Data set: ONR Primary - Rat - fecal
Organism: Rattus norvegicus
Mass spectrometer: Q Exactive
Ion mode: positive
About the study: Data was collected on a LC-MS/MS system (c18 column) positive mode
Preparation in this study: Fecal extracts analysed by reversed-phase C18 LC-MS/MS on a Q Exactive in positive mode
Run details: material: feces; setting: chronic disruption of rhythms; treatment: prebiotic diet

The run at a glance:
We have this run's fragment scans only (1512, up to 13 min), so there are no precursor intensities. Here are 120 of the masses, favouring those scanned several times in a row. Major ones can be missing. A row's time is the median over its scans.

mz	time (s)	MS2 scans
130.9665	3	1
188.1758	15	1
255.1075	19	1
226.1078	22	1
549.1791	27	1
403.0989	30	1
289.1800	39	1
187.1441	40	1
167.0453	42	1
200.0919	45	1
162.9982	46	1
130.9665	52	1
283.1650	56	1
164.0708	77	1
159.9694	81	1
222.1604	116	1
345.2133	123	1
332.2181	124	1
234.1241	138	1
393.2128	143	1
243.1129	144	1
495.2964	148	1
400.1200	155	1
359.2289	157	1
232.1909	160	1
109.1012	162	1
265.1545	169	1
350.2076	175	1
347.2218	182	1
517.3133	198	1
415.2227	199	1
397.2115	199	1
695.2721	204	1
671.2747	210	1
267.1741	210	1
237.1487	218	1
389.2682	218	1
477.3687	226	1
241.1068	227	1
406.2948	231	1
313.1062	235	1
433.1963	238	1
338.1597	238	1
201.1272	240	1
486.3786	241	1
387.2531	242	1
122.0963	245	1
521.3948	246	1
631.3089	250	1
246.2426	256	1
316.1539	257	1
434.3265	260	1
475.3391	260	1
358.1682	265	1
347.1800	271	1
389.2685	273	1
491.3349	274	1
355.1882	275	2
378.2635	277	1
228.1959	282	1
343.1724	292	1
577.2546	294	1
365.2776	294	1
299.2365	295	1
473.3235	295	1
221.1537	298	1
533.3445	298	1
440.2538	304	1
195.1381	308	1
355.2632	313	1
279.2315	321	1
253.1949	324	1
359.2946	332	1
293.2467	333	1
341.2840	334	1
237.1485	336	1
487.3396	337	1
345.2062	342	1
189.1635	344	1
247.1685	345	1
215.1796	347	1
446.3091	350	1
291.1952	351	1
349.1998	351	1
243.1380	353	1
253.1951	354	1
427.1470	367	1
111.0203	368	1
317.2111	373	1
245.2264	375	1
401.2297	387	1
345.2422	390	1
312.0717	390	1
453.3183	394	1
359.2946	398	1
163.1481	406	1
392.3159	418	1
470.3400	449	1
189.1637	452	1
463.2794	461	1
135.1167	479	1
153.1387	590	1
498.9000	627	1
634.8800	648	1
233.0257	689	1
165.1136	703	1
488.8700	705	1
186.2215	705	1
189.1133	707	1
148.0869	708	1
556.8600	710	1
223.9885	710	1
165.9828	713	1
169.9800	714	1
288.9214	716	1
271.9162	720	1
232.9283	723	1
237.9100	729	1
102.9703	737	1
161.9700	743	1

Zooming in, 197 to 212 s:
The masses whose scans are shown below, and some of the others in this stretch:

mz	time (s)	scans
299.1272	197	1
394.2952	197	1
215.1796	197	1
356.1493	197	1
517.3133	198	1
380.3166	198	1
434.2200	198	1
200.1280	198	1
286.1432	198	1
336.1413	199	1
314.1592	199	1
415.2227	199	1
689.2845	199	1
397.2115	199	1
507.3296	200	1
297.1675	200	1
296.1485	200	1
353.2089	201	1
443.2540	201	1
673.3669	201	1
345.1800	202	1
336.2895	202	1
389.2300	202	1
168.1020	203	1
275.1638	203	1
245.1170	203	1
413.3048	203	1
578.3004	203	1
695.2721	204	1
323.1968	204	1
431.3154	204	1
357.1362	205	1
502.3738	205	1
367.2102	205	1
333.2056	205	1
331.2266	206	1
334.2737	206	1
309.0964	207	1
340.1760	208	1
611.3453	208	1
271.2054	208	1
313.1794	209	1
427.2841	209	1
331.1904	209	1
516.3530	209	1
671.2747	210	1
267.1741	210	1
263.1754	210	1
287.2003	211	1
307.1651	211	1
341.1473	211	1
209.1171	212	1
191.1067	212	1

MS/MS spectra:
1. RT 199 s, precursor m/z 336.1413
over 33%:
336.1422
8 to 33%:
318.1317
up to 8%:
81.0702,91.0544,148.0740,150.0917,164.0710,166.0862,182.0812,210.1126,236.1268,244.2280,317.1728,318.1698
C15H23NNaO6+; most likely C15H23NO6 as [M+Na]+. No structure assigned.

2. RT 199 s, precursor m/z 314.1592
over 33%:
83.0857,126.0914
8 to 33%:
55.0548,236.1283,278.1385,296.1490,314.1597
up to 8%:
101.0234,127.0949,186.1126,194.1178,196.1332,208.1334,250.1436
Comes out with scan 1, and the two masses fit one molecule, C15H23NO6, as [M+Na]+ there and [M+H]+ here. The ion is then C15H24NO6+.

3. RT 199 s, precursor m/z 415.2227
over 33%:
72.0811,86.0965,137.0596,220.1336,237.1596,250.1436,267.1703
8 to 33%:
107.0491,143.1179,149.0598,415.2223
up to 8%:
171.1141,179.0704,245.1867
C23H31N2O5+; most likely C23H30N2O5 as [M+H]+. No structure assigned.
Structure candidates for C23H30N2O5 [M+H]+, most likely first:
COc1cc(CCC(=O)NCCCCNC(=O)CCc2ccc(O)cc2)ccc1O (in silico) (0.21)
none of these (0.79)

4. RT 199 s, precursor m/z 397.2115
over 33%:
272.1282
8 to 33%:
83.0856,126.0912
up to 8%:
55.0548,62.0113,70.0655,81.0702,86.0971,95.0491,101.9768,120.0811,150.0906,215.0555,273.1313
Best ion formula, uncertain: C23H29N2O4+.

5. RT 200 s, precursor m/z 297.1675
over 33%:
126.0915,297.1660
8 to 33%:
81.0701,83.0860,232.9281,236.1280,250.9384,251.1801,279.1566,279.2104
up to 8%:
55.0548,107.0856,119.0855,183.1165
Precursor loses H2O to 279.1566. Small ions: 126.0915 C7H12NO+, 107.0856 C8H11+, 83.0860 C6H11+, 81.0701 C6H9+, 55.0548 C4H7+.

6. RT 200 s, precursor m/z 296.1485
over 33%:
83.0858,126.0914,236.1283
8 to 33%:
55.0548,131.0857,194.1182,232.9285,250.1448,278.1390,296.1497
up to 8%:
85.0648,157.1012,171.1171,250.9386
Peaks explained: 278.1390 C15H20NO4+, 236.1283 C13H18NO3+, 126.0914 C7H12NO+, 83.0858 C6H11+. The ion is C15H22NO5+.

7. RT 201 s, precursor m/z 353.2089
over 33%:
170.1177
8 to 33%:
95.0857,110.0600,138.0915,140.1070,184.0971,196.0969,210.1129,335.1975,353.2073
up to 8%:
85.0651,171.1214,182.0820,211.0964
Small ions: 170.1177 C9H16NO2+, 140.1070 C8H14NO+, 138.0915 C8H12NO+, 110.0600 C6H8NO+, 95.0857 C7H11+.

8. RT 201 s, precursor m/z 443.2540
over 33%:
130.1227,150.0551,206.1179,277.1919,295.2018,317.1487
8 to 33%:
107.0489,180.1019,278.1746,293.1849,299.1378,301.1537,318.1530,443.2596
Best ion formula, uncertain: C25H35N2O5+. This scan alone may not settle the call.

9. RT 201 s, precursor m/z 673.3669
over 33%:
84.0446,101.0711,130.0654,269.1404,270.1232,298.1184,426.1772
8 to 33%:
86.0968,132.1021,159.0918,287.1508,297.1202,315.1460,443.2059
C32H49N8O8+; most likely C32H48N8O8 as [M+H]+. No structure assigned.

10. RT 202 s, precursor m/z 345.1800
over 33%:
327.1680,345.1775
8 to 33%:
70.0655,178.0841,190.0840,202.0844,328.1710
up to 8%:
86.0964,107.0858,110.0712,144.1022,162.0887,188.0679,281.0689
Small ions: 110.0712 C5H8N3+, 70.0655 C4H8N+.

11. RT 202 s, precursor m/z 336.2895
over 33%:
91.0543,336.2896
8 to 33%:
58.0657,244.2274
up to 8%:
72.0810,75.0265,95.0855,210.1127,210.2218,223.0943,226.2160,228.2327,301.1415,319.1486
Fragments: 244.2274 C14H30NO2+, 228.2327 C14H30NO+, 91.0543 C7H7+, 58.0657 C3H8N+. C21H38NO2+; most likely C21H38NO2 as [M]+. No structure assigned. Likely class: Benzene and substituted derivatives.
Structure candidates for C21H38NO2 [M]+, most likely first:
C[N+](C)(CCCCCCCCCCC(O)CO)Cc1ccccc1 (in silico) (0.18)
none of these (0.82)

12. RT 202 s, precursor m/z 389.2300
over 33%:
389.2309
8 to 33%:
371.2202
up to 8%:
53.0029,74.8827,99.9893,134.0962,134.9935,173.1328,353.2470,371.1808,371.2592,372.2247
Precursor loses H2O to 371.2202. Peaks explained: 371.2202 C21H32NaO4+, 173.1328 C13H17+. Tentatively Arbaprostil, CCCCCC(C)(O)C=CC1C(O)CC(=O)C1CC=CCCCC(=O)O (C21H34O5, [M+Na]+).
Structure candidates for C21H34O5 [M+Na]+, most likely first:
Arbaprostil, CCCCCC(C)(O)C=CC1C(O)CC(=O)C1CC=CCCCC(=O)O (0.59)
CCCCC(C)C(O)C=CC1C(O)CC(=O)C1CC=CCCCC(=O)O (0.08)
15(R)-15-methyl Prostaglandin D2, CCCCCC(C)(O)C=CC1C(=O)CC(O)C1CC=CCCCC(=O)O (0.07)
none of these (0.26)

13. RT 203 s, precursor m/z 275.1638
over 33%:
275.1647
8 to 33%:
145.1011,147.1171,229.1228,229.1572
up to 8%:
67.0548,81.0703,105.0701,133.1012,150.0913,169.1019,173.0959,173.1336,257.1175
Precursor loses C2H6O to 229.1228. The ion is C17H23O3+.
Structure candidates for C17H22O3 [M+H]+, most likely first:
CC1(C(=O)O)CCCC2(C)C3=CC(=O)CCC3=CCC12 (0.07)
CC12CCCC3(OC1=O)C2CC=C1CC(=O)CCC13C (0.05)
none of these (0.88)

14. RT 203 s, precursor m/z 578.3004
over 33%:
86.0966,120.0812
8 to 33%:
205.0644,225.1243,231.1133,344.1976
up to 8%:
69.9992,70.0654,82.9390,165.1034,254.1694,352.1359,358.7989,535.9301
Fragments: 120.0812 C8H10N+, 86.0966 C5H12N+. Best ion formula, uncertain: C28H44N5O6S+.

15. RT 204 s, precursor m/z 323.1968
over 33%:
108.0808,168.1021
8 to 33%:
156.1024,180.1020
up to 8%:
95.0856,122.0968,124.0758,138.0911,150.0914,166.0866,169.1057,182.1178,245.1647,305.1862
Best ion formula, uncertain: C17H27N2O4+.

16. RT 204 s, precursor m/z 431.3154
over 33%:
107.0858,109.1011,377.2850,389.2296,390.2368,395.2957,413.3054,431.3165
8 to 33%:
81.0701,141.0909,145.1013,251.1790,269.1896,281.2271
Fragment formulas: 413.3054 C27H41O3+, 395.2957 C27H39O2+, 109.1011 C8H13+. The ion is C27H43O4+.

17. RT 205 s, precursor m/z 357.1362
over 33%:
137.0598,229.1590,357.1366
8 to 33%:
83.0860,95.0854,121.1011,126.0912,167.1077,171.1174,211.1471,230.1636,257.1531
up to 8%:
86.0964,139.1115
Best ion formula, uncertain: C17H25O6S+. This scan alone may not settle the call.

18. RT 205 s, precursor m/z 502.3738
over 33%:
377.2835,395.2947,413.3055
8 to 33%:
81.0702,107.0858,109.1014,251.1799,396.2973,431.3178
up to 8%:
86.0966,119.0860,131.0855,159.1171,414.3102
Assigned ions: 431.3178 C27H43O4+, 413.3055 C27H41O3+, 109.1014 C8H13+. C27H52NO7+; most likely C27H48O7 as [M+NH4]+. No structure assigned. Some main peaks are unassigned, so the spectrum may be mixed.

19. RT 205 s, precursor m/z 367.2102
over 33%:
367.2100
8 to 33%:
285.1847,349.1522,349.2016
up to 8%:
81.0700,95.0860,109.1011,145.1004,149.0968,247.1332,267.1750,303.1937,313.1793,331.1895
Precursor loses 2 H2O to 331.1895, 3 H2O to 313.1793, CH2O2 + H2O to 303.1937. Best ion formula, uncertain: C20H31O6+. This spectrum alone may not be enough to confirm it.

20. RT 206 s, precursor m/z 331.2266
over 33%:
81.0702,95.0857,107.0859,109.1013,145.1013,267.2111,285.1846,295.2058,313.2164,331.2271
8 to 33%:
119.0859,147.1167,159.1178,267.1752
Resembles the [M+H-H2O]+ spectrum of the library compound (CC1(C(=O)O)CCCC2(C)C1CCC13CC(CCC21)C1(CO)OC31, m/z 317.2111); the precursor differs by +CH2. That gives C21H31O3+. The formula is firmer than the structure.

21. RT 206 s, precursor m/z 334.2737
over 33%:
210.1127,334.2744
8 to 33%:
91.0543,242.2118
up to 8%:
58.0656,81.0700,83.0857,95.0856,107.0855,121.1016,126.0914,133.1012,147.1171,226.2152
Fragments: 242.2118 C14H28NO2+, 95.0856 C7H11+, 91.0543 C7H7+, 58.0656 C3H8N+. C21H36NO2+; most likely C21H36NO2 as [M]+. No structure assigned. Some main peaks are unassigned, so the spectrum may be mixed.

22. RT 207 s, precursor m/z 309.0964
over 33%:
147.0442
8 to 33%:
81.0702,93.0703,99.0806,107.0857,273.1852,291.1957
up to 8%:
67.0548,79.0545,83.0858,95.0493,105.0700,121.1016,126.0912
The ion is C15H17O7+.

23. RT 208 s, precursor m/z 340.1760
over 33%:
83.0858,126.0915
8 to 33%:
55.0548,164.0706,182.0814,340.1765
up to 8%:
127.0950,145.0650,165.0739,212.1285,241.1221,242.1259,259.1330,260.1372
Best ion formula, uncertain: C17H26NO6+. This scan alone may not settle the call.

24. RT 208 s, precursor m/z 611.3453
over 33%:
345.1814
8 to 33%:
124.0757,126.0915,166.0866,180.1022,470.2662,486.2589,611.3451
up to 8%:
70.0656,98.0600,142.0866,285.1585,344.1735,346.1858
C33H47N4O7+; most likely C33H46N4O7 as [M+H]+. No structure assigned. Likely class: Tetrapyrroles and derivatives.
Structure candidates for C33H46N4O7 [M+H]+, most likely first:
CCC1C(C=C2NC(Cc3[nH]c(CC4NC(=O)C(C(C)O)=C4C)c(C)c3CCC(=O)O)=C(CCC(=O)O)C2C)NC(=O)C1C (0.09)
CCC1C(CC2=NC(Cc3[nH]c(CC4NC(=O)C(CCO)=C4C)c(C)c3CCC(=O)O)C(CCC(=O)O)=C2C)NC(=O)C1C (in silico) (0.07)
CCC1=C(C)C(Cc2[nH]c(Cc3[nH]c(CC4NC(=O)C(C)C4CCO)c(C)c3CCC(=O)O)c(CCC(=O)O)c2C)NC1=O (in silico) (0.04)
none of these (0.80)

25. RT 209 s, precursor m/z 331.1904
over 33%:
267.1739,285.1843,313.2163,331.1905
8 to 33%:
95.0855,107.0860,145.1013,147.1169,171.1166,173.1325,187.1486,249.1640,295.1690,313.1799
Precursor loses H2O to 313.1799, 2 H2O to 295.1690, CH2O2 to 285.1843, CH2O2 + H2O to 267.1739. The ion is C20H27O4+.

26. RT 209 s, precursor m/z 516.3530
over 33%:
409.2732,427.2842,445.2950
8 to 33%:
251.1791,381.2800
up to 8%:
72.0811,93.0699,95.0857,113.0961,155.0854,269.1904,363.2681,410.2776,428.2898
Peaks explained: 445.2950 C27H41O5+, 427.2842 C27H39O4+, 381.2800 C26H37O2+, 251.1791 C19H23+. C27H50NO8+; most likely C27H46O8 as [M+NH4]+. No structure assigned. Likely class: Steroids and steroid derivatives.

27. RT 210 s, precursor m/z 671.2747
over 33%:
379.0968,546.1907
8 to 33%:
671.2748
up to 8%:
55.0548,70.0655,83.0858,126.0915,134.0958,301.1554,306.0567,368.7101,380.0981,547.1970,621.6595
Small ions: 126.0915 C7H12NO+, 83.0858 C6H11+, 55.0548 C4H7+.

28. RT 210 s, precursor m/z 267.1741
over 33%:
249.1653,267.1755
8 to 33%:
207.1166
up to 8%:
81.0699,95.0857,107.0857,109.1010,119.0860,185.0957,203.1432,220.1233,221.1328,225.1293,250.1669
Precursor loses C2H6O to 221.1328. Peaks explained: 221.1328 C17H17+, 207.1166 C16H15+, 203.1432 C14H19O+, 107.0857 C8H11+, 95.0857 C7H11+, 81.0699 C6H9+. The ion is C19H23O+.

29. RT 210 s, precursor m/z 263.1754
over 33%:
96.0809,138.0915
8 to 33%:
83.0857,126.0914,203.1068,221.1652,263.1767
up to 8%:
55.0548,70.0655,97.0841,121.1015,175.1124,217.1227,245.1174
Precursor loses C2H2O to 221.1652. Best ion formula, uncertain: C15H23N2O2+.

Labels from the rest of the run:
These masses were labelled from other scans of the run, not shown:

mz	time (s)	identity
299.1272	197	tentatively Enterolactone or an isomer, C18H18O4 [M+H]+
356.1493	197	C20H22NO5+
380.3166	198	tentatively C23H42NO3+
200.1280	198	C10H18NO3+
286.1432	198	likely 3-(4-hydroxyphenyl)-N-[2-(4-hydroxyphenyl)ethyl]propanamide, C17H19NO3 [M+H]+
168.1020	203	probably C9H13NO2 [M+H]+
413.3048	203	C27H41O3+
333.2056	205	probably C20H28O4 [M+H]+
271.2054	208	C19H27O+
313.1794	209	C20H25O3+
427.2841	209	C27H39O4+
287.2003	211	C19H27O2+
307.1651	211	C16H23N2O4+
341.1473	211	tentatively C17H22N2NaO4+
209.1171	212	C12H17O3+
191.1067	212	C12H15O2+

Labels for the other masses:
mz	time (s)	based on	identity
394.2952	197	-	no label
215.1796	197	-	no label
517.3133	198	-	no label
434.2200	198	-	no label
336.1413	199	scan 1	probably C15H23NO6 [M+Na]+
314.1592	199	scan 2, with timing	probably [M+H]+ of the molecule that gives 336.1413 (C15H23NO6)
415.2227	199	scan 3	probably C23H30N2O5 [M+H]+
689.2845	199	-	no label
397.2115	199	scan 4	tentatively C23H29N2O4+
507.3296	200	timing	probably [M+Na]+ of the molecule that gives 502.3738 (C27H48O7)
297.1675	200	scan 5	no label
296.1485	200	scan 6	C15H22NO5+
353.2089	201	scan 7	no label
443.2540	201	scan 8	tentatively C25H35N2O5+
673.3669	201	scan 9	probably C32H48N8O8 [M+H]+
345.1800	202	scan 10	no label
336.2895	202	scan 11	probably C21H38NO2 [M]+
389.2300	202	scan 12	tentatively Arbaprostil, C21H34O5 [M+Na]+
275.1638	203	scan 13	C17H23O3+
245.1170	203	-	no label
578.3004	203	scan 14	tentatively C28H44N5O6S+
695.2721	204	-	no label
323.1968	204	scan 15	tentatively C17H27N2O4+
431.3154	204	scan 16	C27H43O4+
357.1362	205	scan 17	tentatively C17H25O6S+
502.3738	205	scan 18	probably C27H48O7 [M+NH4]+ (the spectrum may be mixed)
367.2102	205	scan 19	tentatively C20H31O6+
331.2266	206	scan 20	C21H31O3+
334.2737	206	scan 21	probably C21H36NO2 [M]+ (the spectrum may be mixed)
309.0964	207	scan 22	C15H17O7+
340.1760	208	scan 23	tentatively C17H26NO6+
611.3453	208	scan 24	probably C33H46N4O7 [M+H]+
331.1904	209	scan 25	C20H27O4+
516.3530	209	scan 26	probably C27H46O8 [M+NH4]+
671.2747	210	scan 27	no label
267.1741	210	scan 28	C19H23O+
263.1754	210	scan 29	tentatively C15H23N2O2+

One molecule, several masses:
- At 199 s, 2 masses probably come from one molecule, C15H23NO6: 336.1413 [M+Na]+ and 314.1592 [M+H]+.
- At 205 s, 2 masses probably come from one molecule, C27H48O7: 502.3738 [M+NH4]+ and 507.3296 [M+Na]+.